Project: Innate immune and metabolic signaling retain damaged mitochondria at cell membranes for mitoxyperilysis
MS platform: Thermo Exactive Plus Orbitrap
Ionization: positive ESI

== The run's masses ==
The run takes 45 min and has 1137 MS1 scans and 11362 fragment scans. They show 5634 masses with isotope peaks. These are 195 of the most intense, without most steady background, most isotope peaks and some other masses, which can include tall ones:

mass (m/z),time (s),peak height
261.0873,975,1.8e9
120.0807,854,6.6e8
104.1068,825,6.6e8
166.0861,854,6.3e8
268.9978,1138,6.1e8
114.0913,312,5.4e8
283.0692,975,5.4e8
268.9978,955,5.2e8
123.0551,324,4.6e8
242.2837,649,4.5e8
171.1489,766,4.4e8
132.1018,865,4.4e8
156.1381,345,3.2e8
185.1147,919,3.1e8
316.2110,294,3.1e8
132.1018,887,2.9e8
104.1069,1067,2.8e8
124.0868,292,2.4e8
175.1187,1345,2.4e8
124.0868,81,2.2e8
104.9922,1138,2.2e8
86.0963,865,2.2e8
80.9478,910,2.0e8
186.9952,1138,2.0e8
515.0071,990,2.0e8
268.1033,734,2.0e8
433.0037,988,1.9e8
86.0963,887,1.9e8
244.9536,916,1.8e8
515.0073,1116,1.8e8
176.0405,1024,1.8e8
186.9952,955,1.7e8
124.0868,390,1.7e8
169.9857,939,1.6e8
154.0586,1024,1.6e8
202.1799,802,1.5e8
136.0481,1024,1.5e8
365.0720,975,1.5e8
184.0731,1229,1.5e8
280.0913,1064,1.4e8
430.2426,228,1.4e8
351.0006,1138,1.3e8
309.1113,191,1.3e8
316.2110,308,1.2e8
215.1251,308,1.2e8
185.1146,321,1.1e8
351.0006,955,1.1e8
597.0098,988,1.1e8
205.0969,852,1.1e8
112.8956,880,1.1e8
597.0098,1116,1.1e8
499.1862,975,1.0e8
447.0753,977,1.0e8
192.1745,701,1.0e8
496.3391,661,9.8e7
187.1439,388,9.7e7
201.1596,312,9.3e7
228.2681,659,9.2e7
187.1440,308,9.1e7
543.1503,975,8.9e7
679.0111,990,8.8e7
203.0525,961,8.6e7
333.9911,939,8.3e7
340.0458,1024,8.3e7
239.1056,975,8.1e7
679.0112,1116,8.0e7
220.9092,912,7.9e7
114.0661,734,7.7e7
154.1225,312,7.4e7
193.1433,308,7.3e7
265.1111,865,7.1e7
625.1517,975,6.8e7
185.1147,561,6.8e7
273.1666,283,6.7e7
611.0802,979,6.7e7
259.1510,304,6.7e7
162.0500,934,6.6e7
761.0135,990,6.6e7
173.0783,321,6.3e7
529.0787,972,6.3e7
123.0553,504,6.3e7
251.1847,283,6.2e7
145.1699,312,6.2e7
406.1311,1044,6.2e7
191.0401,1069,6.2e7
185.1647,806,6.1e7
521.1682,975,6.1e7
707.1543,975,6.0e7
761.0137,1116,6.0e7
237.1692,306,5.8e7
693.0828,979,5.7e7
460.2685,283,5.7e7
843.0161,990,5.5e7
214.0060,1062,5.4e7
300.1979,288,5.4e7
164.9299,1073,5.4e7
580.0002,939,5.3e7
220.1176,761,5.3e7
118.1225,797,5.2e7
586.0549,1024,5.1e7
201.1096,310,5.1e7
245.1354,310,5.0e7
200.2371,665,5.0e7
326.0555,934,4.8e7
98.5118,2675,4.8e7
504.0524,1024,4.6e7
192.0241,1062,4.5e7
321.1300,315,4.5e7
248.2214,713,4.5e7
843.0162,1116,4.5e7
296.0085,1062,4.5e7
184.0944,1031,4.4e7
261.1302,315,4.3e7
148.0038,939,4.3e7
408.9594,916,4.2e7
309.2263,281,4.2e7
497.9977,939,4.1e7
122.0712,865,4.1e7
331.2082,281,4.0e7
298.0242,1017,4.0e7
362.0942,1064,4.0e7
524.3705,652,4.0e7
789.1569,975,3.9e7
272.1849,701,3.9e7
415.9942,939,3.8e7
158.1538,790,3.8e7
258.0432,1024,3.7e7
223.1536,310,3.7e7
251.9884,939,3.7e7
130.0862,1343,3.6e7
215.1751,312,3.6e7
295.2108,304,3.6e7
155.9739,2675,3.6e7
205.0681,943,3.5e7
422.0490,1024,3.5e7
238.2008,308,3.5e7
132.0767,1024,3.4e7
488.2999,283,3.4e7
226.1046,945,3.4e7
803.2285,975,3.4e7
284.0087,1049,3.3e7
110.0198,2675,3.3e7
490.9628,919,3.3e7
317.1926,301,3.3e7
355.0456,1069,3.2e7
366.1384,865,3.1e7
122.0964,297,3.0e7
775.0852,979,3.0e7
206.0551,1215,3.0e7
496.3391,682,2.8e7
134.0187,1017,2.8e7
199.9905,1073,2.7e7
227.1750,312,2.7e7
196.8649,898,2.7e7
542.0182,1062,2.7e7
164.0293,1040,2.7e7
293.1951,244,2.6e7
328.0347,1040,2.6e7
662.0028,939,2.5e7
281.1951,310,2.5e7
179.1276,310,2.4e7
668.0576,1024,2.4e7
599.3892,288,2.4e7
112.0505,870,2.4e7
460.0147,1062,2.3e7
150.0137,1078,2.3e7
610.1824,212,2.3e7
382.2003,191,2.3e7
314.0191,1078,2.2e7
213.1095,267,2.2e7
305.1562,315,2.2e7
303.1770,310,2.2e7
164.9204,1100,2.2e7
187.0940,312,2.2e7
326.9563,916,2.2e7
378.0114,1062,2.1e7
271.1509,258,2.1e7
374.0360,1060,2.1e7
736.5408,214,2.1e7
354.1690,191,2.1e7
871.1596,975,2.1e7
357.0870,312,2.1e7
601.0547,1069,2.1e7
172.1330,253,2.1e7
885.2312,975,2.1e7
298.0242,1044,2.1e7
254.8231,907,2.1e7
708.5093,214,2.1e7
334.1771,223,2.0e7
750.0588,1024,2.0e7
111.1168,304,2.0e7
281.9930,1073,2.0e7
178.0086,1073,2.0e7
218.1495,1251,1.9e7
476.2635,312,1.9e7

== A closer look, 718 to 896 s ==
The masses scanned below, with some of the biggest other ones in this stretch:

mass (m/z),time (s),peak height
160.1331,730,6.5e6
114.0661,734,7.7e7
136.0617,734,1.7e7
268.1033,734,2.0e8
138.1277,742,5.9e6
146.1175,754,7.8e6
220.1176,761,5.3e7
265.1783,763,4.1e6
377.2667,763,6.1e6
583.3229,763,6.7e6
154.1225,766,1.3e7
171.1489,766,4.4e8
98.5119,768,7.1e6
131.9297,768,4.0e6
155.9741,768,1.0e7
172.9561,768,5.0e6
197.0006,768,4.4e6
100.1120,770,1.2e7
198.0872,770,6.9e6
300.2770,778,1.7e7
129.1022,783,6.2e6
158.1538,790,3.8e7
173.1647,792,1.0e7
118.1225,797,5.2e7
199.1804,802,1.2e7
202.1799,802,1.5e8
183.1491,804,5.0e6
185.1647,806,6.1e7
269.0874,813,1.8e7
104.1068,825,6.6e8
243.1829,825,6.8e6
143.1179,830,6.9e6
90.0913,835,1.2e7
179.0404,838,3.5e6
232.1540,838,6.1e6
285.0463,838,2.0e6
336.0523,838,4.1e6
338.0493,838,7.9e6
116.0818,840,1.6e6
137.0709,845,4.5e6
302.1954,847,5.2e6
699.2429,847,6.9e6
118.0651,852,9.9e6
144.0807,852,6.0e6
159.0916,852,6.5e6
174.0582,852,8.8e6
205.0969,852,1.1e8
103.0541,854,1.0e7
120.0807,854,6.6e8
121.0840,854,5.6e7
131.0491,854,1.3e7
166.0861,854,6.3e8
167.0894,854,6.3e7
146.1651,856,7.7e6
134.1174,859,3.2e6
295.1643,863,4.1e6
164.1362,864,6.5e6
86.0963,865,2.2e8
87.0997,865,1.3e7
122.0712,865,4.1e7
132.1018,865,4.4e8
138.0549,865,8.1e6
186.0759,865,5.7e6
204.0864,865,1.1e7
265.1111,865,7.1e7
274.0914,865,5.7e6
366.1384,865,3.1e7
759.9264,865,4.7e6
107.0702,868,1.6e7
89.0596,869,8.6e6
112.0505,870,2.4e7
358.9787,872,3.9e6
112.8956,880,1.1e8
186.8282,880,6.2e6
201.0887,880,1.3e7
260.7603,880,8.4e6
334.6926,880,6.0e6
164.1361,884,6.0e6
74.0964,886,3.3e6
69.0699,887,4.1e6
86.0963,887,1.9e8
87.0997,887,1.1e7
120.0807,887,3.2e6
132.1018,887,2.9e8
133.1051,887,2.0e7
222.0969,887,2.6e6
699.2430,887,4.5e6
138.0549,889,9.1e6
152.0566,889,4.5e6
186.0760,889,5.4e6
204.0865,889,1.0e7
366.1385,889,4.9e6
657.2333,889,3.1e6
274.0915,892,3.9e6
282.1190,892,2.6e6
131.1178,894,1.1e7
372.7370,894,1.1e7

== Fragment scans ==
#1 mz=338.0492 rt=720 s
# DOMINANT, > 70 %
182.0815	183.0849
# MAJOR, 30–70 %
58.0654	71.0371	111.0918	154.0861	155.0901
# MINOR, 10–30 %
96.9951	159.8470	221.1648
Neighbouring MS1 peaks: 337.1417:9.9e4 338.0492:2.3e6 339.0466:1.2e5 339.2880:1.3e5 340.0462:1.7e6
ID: Fragments with one fitting formula: 111.0918 C6H11N2+, 58.0654 C3H8N+.

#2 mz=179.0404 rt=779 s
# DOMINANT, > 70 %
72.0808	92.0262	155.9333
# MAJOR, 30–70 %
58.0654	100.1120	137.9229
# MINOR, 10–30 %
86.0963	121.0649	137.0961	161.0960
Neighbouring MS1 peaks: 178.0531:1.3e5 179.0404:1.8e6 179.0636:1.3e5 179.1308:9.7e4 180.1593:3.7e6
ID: Unassigned.

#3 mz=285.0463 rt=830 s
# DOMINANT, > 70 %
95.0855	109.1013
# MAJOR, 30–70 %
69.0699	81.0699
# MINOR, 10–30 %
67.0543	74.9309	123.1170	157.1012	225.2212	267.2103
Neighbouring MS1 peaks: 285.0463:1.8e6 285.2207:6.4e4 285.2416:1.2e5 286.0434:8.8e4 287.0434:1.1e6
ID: Fragments with one fitting formula: 81.0699 C6H9+, 69.0699 C5H9+, 67.0543 C5H7+.

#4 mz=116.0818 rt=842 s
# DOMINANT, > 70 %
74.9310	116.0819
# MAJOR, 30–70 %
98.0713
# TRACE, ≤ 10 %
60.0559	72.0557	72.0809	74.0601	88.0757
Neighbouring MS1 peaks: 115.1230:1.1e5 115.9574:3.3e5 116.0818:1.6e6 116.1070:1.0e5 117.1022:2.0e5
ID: Best ion formula, uncertain: C4H10N3O+.

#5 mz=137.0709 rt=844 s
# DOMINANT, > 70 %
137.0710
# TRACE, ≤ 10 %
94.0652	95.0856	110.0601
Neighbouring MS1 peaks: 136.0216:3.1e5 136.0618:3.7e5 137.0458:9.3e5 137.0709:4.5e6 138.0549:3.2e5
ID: [M]+ of C7H9N2O, probably 1-Methylnicotinamide, C[n+]1cccc(C(N)=O)c1. Likely class: Pyridines and derivatives.
Possible structures for C7H9N2O [M]+ (probability):
87% 1-Methylnicotinamide, C[n+]1cccc(C(N)=O)c1
13% not listed
Fragment ions:
137.0710 C7H9N2O+ precursor
110.0601 C6H8NO+ loss of HCN
94.0652 C6H8N+ loss of HNCO

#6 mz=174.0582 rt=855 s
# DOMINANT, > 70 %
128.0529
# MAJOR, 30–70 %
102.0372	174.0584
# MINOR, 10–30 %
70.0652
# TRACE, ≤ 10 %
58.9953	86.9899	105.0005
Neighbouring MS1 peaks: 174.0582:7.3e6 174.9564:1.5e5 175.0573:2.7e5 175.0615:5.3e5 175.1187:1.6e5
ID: Composition C7H12NO2S+; not identified further. Another ion of the same compound would help confirm this.
Fragment ions:
174.0584 C7H12NO2S+ precursor
128.0529 C6H10NS+ loss of CH2O2
105.0005 C3H5O2S+ loss of C4H7N
102.0372 C4H8NS+ loss of C3H4O2
86.9899 C3H3OS+ loss of C4H9NO
70.0652 C4H8N+
58.9953 C2H3S+

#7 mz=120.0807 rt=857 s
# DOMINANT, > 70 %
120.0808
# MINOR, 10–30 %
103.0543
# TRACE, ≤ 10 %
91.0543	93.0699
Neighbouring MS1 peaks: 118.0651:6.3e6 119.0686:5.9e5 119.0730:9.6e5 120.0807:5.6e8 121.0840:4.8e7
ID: Composition C8H10N+; not identified further. May be an in-source fragment.
Fragment ions:
120.0808 C8H10N+ precursor
103.0543 C8H7+ loss of NH3
93.0699 C7H9+ loss of HCN
91.0543 C7H7+ loss of CH3N

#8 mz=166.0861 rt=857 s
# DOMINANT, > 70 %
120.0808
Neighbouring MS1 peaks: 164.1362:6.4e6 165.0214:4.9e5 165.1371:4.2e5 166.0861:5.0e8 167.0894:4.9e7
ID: Level 2: Phenylalanine | C9H11NO2 | [M+H]+ | OC(=O)C(N)Cc1ccccc1. Class: Carboxylic acids and derivatives.
Fragment ions:
120.0808 C8H10N+ loss of CH2O2

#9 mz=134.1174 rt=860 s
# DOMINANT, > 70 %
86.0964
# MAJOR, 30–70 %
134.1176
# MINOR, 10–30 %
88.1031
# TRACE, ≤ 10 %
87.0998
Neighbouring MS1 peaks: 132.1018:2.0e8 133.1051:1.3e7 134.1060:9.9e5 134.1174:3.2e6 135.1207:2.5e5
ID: Best ion formula, uncertain: C6H16NO2+. This spectrum alone may not be enough to confirm it.
Fragment ions:
134.1176 C6H16NO2+ precursor
86.0964 C5H12N+ loss of CH4O2

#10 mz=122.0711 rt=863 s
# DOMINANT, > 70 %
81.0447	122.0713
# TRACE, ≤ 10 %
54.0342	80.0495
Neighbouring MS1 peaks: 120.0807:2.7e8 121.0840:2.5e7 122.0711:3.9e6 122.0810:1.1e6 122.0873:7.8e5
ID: Composition C6H8N3+; not identified further.
Fragment ions:
122.0713 C6H8N3+ precursor
81.0447 C4H5N2+ loss of C2H3N
80.0495 C5H6N+ loss of CH2N2
54.0342 C3H4N+ loss of C3H4N2

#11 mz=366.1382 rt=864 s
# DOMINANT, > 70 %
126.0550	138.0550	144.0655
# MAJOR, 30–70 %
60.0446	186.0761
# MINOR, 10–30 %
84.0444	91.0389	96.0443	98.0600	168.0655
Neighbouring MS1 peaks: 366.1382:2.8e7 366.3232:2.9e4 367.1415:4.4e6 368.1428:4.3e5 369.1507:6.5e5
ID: Composition C14H24NO10+; not identified further. Likely class: Organooxygen compounds.
Fragment ions:
186.0761 C8H12NO4+
168.0655 C8H10NO3+
144.0655 C6H10NO3+
138.0550 C7H8NO2+
126.0550 C6H8NO2+
98.0600 C5H8NO+
96.0443 C5H6NO+
91.0389 C3H7O3+
84.0444 C4H6NO+
60.0446 C2H6NO+

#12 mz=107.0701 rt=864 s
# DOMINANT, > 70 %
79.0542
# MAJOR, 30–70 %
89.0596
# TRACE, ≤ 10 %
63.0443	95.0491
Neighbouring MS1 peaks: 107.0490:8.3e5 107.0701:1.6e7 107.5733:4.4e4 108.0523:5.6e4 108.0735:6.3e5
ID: Composition C4H11O3+; not identified further. Some main peaks are unassigned, so the spectrum may be mixed.

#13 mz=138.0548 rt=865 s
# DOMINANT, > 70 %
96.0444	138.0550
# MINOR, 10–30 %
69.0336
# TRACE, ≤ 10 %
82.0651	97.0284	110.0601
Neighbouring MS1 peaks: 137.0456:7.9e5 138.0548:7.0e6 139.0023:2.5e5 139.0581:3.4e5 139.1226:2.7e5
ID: Appears at about the same time as scan 11, which has this ion among its fragments, so it may be a piece broken off in the ion source. Going by this scan only: Composition C7H8NO2+; not identified further.
Fragment ions:
138.0550 C7H8NO2+ precursor
110.0601 C6H8NO+ loss of CO
97.0284 C5H5O2+ loss of C2H3N
96.0444 C5H6NO+ loss of C2H2O
82.0651 C5H8N+ loss of C2O2
69.0336 C4H5O+ loss of C3H3NO

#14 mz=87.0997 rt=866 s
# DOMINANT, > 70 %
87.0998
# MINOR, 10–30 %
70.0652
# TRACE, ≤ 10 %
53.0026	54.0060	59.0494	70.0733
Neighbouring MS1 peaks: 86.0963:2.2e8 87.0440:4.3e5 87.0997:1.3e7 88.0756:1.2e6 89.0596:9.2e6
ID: Ion C5H12N+, likely [M+H]+ of C5H11N; structure open. The selected precursor is its M+1 isotope peak.

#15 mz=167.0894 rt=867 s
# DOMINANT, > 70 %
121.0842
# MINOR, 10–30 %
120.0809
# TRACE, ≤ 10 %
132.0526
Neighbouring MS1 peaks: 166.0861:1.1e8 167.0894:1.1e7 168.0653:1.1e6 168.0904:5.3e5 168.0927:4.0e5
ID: Composition C9H12NO2+; not identified further. The selected precursor is its M+1 isotope peak.

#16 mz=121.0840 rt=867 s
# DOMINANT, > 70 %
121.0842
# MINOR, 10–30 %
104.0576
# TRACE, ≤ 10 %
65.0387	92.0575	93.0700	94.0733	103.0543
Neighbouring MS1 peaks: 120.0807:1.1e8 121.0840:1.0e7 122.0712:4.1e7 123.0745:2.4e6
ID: Composition C8H10N+; not identified further. The selected precursor is its M+1 isotope peak.

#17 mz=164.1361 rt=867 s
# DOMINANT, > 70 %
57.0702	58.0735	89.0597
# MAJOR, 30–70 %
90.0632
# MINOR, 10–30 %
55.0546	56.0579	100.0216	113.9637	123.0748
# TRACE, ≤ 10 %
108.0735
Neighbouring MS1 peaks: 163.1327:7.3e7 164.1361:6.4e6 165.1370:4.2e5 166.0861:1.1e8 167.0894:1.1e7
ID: No annotation.

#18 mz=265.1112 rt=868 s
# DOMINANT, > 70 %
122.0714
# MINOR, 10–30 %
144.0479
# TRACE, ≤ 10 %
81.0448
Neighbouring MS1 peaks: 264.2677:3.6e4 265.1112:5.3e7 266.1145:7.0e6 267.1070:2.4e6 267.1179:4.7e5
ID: Composition C12H17N4OS+; not identified further. Likely class: Diazines.
Fragment ions:
144.0479 C6H10NOS+
122.0714 C6H8N3+
81.0448 C4H5N2+

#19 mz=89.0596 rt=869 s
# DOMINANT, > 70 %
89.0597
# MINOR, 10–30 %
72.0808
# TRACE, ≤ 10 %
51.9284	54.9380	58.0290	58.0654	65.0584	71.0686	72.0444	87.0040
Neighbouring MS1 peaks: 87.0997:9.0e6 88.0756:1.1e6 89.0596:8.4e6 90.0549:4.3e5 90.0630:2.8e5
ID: Best ion formula, uncertain: C4H9O2+. Another ion of the same compound would help confirm this.

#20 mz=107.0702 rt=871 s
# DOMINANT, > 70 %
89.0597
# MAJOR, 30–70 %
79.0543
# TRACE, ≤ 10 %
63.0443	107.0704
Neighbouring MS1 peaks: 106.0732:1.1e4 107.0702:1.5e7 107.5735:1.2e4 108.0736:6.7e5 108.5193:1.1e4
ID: Tentatively Diethylene glycol, OCCOCCO or a related isomer (C4H10O3, [M+H]+). Likely class: Organooxygen compounds.
Possible structures for C4H10O3 [M+H]+ (probability):
47% Diethylene glycol, OCCOCCO
53% not listed
Fragment ions:
107.0704 C4H11O3+ precursor
89.0597 C4H9O2+ loss of H2O
63.0443 C2H7O2+ loss of C2H4O

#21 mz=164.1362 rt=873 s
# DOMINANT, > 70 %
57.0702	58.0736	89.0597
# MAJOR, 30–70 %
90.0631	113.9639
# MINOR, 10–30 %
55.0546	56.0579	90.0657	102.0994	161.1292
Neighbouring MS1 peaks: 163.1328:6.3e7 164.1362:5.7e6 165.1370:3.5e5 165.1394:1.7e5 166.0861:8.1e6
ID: No confident match or formula.

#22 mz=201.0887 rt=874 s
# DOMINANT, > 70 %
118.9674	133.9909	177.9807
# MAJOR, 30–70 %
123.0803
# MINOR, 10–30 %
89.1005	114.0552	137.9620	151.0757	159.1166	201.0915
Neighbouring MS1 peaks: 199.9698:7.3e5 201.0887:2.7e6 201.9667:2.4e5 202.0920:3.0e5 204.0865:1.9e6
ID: Fragments with one fitting formula: 114.0552 C5H8NO2+.

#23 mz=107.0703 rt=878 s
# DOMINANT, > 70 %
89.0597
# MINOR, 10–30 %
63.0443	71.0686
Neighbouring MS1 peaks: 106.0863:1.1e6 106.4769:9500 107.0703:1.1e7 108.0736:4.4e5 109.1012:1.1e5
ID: Tentatively Diethylene glycol, OCCOCCO or a related isomer (C4H10O3, [M+H]+). Likely class: Organooxygen compounds.
Possible structures for C4H10O3 [M+H]+ (probability):
47% Diethylene glycol, OCCOCCO
53% not listed
Fragment ions:
89.0597 C4H9O2+ loss of H2O
63.0443 C2H7O2+ loss of C2H4O

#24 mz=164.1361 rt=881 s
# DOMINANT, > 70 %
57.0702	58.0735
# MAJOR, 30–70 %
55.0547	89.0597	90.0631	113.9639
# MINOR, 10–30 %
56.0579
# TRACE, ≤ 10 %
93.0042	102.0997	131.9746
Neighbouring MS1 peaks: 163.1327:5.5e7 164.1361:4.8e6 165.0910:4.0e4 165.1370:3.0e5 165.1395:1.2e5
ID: No annotation.

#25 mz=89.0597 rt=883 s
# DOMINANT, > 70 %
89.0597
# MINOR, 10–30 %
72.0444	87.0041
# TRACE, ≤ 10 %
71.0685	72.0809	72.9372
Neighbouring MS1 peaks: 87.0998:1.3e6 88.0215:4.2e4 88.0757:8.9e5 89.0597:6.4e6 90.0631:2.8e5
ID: Best ion formula, uncertain: C4H9O2+. Another ion of the same compound would help confirm this.

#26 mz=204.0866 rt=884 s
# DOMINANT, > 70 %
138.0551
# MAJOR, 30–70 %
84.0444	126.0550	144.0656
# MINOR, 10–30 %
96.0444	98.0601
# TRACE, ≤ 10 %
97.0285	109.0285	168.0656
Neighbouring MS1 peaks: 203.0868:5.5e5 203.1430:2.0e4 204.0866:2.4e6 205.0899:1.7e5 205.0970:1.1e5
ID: C8H15NO6, seen as [M+H-H2O]+. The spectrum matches N-acetylglucosamine, CC(O)=NC1C(O)OC(CO)C(O)C1O (MSI level 2). The isomer N-Acetyl-D-Mannosamine (CC(=O)NC(C=O)C(O)C(O)C(O)CO) fits about as well. Belongs to Organooxygen compounds.
Fragment ions:
168.0656 C8H10NO3+ loss of 2 H2O
144.0656 C6H10NO3+ loss of C2H4O2
138.0551 C7H8NO2+
126.0550 C6H8NO2+ loss of C2H6O3
109.0285 C6H5O2+
98.0601 C5H8NO+
97.0285 C5H5O2+
96.0444 C5H6NO+
84.0444 C4H6NO+

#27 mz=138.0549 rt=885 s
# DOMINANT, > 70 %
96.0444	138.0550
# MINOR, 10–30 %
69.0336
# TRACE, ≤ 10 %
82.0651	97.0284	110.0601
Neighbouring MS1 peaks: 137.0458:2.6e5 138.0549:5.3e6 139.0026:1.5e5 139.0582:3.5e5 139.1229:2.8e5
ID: Elutes with scan 26, which has this ion among its fragments, so it may be a piece broken off in the ion source. Going by this scan only: Composition C7H8NO2+; not identified further. May be an in-source fragment.
Fragment ions:
138.0550 C7H8NO2+ precursor
110.0601 C6H8NO+ loss of CO
97.0284 C5H5O2+ loss of C2H3N
96.0444 C5H6NO+ loss of C2H2O
82.0651 C5H8N+ loss of C2O2
69.0336 C4H5O+ loss of C3H3NO

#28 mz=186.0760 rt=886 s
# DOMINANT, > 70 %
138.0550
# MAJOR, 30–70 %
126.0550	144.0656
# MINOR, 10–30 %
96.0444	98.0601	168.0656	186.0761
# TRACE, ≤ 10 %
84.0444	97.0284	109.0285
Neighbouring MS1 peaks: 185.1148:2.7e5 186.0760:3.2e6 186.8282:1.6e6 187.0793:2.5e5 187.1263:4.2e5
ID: Elutes with scan 26, and together they fit one molecule, C8H15NO6, as [M+H-H2O]+ there and [M+H-2H2O]+ here. So this ion is probably C8H12NO4+.
Fragment ions:
186.0761 C8H12NO4+ precursor
168.0656 C8H10NO3+ loss of H2O
144.0656 C6H10NO3+ loss of C2H2O
138.0550 C7H8NO2+ loss of CH4O2
126.0550 C6H8NO2+ loss of C2H4O2
109.0285 C6H5O2+ loss of C2H7NO2
98.0601 C5H8NO+ loss of C3H4O3
97.0284 C5H5O2+ loss of C3H7NO2
96.0444 C5H6NO+ loss of C3H6O3
84.0444 C4H6NO+

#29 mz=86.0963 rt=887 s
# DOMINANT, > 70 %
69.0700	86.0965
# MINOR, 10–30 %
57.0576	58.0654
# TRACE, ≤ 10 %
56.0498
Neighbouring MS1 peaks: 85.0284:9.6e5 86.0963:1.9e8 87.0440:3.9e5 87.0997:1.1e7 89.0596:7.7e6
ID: Composition C5H12N+; not identified further. May be an in-source fragment.
Fragment ions:
86.0965 C5H12N+ precursor
69.0700 C5H9+ loss of NH3
58.0654 C3H8N+ loss of C2H4
56.0498 C3H6N+ loss of C2H6

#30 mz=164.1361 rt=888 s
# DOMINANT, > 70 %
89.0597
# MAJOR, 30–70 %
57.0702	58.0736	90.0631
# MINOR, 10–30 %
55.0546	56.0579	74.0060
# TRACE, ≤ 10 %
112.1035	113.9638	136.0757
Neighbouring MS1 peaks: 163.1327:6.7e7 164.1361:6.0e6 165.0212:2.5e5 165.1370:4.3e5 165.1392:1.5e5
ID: No confident match or formula.

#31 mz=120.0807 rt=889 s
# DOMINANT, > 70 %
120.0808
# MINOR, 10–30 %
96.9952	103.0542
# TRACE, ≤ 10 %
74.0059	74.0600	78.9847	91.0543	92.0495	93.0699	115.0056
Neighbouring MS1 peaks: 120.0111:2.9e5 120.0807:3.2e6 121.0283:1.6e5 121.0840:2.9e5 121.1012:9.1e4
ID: Composition C8H10N+; not identified further. A better scan would help confirm this.
Fragment ions:
120.0808 C8H10N+ precursor
103.0542 C8H7+ loss of NH3
93.0699 C7H9+ loss of HCN
92.0495 C6H6N+ loss of C2H4
91.0543 C7H7+ loss of CH3N

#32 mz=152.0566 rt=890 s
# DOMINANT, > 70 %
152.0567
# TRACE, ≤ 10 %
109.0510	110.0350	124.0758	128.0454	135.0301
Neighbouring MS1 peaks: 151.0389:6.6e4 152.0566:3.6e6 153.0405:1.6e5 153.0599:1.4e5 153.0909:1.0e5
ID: Composition C5H6N5O+; not identified further.
Fragment ions:
152.0567 C5H6N5O+ precursor
135.0301 C5H3N4O+ loss of NH3
110.0350 C4H4N3O+ loss of CH2N2
109.0510 C4H5N4+ loss of HNCO

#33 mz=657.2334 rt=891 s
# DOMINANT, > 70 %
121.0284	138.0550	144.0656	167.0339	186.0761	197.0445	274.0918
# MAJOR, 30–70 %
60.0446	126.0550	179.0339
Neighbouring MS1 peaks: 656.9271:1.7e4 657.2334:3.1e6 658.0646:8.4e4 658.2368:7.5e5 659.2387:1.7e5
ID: 3'-SLN, C25H42N2O19, [M+H-H2O]+, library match (level 2). SMILES CC(=O)NC1C(O)OC(CO)C(OC2OC(CO)C(O)C(OC3(C(=O)O)CC(O)C(NC(C)=O)C(C(O)C(O)CO)O3)C2O)C1O Stereochemistry is not determined. (Organic oxygen compounds / Organooxygen compounds).
Fragment ions:
274.0918 C11H16NO7+
197.0445 C9H9O5+
186.0761 C8H12NO4+
179.0339 C9H7O4+
167.0339 C8H7O4+
144.0656 C6H10NO3+
138.0550 C7H8NO2+
126.0550 C6H8NO2+
121.0284 C7H5O2+

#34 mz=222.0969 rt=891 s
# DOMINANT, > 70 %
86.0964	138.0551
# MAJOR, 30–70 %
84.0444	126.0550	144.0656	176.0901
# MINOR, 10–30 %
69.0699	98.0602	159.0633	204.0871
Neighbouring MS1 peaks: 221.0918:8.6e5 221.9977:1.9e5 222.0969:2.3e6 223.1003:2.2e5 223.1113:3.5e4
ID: Appears at about the same time as scan 26, and the two masses fit one molecule, C8H15NO6, as [M+H-H2O]+ there and [M+H]+ here. So this ion is probably C8H16NO6+.
Fragment ions:
204.0871 C8H14NO5+ loss of H2O
144.0656 C6H10NO3+ loss of C2H6O3
138.0551 C7H8NO2+
126.0550 C6H8NO2+
98.0602 C5H8NO+
86.0964 C5H12N+
84.0444 C4H6NO+
69.0699 C5H9+

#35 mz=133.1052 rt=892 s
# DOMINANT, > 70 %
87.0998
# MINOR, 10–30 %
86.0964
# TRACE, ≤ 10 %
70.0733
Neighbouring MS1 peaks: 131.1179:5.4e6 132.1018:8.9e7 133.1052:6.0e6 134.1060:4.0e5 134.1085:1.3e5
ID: Composition C6H14NO2+; not identified further. The selected precursor is its M+1 isotope peak.

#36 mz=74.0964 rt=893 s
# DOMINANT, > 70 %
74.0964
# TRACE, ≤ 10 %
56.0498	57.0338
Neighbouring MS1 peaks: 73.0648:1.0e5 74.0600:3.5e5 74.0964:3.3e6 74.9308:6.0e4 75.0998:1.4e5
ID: Composition C4H12N+; not identified further.

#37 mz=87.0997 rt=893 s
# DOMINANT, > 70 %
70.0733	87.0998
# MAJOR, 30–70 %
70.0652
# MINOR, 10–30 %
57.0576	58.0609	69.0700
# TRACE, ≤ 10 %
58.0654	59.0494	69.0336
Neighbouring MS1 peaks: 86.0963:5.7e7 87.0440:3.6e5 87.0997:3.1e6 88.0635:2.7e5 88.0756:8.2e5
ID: Best ion formula, uncertain: C5H12N+. The selected precursor is its M+1 isotope peak.

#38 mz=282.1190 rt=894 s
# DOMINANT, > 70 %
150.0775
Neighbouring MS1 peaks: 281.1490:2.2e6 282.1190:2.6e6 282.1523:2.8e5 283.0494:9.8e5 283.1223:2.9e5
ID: Composition C11H16N5O4+; not identified further. Likely class: Purine nucleosides.
Fragment ions:
150.0775 C6H8N5+

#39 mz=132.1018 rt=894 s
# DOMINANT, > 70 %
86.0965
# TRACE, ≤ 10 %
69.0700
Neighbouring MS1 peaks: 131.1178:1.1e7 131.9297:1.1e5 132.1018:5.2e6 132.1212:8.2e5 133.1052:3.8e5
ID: Ion C6H14NO2+, likely [M+H]+ of C6H13NO2; structure open. Likely class: Carboxylic acids and derivatives.
Possible structures for C6H13NO2 [M+H]+ (probability):
34% Leucine, CC(C)CC(N)C(=O)O
7% Isoleucine, CCC(C)C(N)C(=O)O
3% Norleucine, CCCCC(N)C(=O)O
56% not listed
Fragment ions:
86.0965 C5H12N+ loss of CH2O2
69.0700 C5H9+ loss of CH5NO2

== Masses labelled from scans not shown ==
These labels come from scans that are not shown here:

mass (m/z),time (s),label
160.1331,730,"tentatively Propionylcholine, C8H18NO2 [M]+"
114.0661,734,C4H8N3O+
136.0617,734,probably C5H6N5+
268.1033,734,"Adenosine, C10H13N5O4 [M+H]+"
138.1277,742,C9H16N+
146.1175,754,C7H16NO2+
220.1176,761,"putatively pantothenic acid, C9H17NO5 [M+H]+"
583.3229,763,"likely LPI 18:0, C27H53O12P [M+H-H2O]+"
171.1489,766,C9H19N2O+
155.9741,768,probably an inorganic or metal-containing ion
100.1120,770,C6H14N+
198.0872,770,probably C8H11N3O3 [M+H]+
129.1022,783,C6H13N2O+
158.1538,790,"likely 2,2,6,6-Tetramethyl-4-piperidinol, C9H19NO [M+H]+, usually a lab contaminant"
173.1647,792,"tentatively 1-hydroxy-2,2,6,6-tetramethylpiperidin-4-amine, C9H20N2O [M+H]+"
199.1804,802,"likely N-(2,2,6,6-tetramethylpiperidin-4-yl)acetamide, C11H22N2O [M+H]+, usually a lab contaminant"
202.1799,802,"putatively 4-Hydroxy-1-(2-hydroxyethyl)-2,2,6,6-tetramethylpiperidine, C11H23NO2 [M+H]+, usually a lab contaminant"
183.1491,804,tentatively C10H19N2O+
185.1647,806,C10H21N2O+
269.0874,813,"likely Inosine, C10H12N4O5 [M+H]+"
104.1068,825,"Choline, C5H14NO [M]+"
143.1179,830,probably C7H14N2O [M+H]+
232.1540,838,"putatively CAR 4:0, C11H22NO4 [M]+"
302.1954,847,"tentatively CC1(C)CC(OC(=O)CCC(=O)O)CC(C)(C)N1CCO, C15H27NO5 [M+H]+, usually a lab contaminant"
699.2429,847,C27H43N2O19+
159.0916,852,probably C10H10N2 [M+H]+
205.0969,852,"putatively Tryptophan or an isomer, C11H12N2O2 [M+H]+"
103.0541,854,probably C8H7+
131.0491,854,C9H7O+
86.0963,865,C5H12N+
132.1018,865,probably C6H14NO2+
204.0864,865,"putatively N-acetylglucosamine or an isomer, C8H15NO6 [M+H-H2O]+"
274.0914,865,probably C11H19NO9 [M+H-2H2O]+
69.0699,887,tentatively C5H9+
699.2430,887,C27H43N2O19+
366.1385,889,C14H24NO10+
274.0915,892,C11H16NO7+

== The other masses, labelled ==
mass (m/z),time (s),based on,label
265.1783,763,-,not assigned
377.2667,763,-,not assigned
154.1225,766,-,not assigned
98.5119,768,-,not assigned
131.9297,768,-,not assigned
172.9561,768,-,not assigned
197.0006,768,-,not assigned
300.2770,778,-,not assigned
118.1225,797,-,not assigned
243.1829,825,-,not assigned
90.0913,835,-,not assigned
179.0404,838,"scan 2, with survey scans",probably an isotope peak of 177.0434
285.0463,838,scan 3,not assigned
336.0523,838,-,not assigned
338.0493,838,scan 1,not assigned
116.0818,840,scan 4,tentatively C4H10N3O+
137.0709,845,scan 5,"likely 1-Methylnicotinamide, C7H9N2O [M]+"
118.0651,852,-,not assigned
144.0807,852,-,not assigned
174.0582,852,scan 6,probably C7H12NO2S+
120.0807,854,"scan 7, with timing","C8H10N+, probably an in-source fragment of the molecule that gives 166.0861 (putatively Phenylalanine)"
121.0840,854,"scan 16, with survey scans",probably an isotope peak of 120.0807
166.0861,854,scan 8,"putatively Phenylalanine, C9H11NO2 [M+H]+"
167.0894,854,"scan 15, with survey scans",probably an isotope peak of 166.0861
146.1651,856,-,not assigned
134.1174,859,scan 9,tentatively C6H16NO2+
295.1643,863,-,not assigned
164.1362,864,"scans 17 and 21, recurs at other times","not assigned (perhaps background, or a peak's tail)"
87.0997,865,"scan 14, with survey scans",probably an isotope peak of 86.0963
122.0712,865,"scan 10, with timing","C6H8N3+, probably an in-source fragment of the molecule that gives 265.1111 (C12H17N4OS+)"
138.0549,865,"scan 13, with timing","C7H8NO2+, probably an in-source fragment of the molecule that gives 366.1384 (C14H24NO10+)"
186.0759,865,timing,probably [M+H-2H2O]+ of the molecule that gives 204.0864 (putatively N-acetylglucosamine or an isomer)
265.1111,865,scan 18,C12H17N4OS+
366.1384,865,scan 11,C14H24NO10+
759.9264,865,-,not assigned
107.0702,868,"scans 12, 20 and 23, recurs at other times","tentatively Diethylene glycol or an isomer, C4H10O3 [M+H]+, usually a lab contaminant (perhaps background, or a peak's tail)"
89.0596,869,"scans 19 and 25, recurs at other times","tentatively C4H9O2+ (perhaps background, or a peak's tail)"
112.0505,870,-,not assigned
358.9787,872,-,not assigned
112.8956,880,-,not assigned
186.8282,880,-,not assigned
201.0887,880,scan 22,not assigned
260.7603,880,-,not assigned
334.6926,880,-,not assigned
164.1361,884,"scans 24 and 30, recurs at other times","not assigned (perhaps background, or a peak's tail)"
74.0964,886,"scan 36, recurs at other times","probably C4H12N+ (perhaps background, or a peak's tail)"
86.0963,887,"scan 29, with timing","C5H12N+, probably an in-source fragment of the molecule that gives 132.1018 (C6H13NO2)"
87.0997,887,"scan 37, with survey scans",probably an isotope peak of 86.0963
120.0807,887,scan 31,probably C8H10N+
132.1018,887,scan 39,probably C6H13NO2 [M+H]+
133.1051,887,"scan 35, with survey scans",probably an isotope peak of 132.1018
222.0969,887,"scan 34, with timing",probably [M+H]+ of the molecule that gives 204.0865 (putatively N-acetylglucosamine or an isomer)
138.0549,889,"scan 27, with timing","C7H8NO2+, probably an in-source fragment of the molecule that gives 204.0865 (putatively N-acetylglucosamine or an isomer)"
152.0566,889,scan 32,C5H6N5O+
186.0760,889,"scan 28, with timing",probably [M+H-2H2O]+ of the molecule that gives 204.0865 (putatively N-acetylglucosamine or an isomer)
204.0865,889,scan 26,"putatively N-acetylglucosamine or an isomer, C8H15NO6 [M+H-H2O]+"
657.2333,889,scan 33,"putatively 3'-SLN or an isomer, C25H42N2O19 [M+H-H2O]+"
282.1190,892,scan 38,C11H16N5O4+
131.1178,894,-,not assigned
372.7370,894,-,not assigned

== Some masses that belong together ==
- At 854 s, 2 masses probably come from one molecule, putatively Phenylalanine (C9H11NO2): 166.0861 [M+H]+ and 120.0807 fragment.
- At 865 s, 2 masses probably come from one molecule, putatively N-acetylglucosamine or an isomer (C8H15NO6): 204.0864 [M+H-H2O]+ and 186.0759 [M+H-2H2O]+.
- At 887 s, 2 masses probably come from one molecule, C6H13NO2: 132.1018 [M+H]+ and 86.0963 fragment.
- At 889 s, 4 masses probably come from one molecule, putatively N-acetylglucosamine or an isomer (C8H15NO6): 204.0865 [M+H-H2O]+, 222.0969 [M+H]+, 186.0760 [M+H-2H2O]+ and 138.0549 fragment.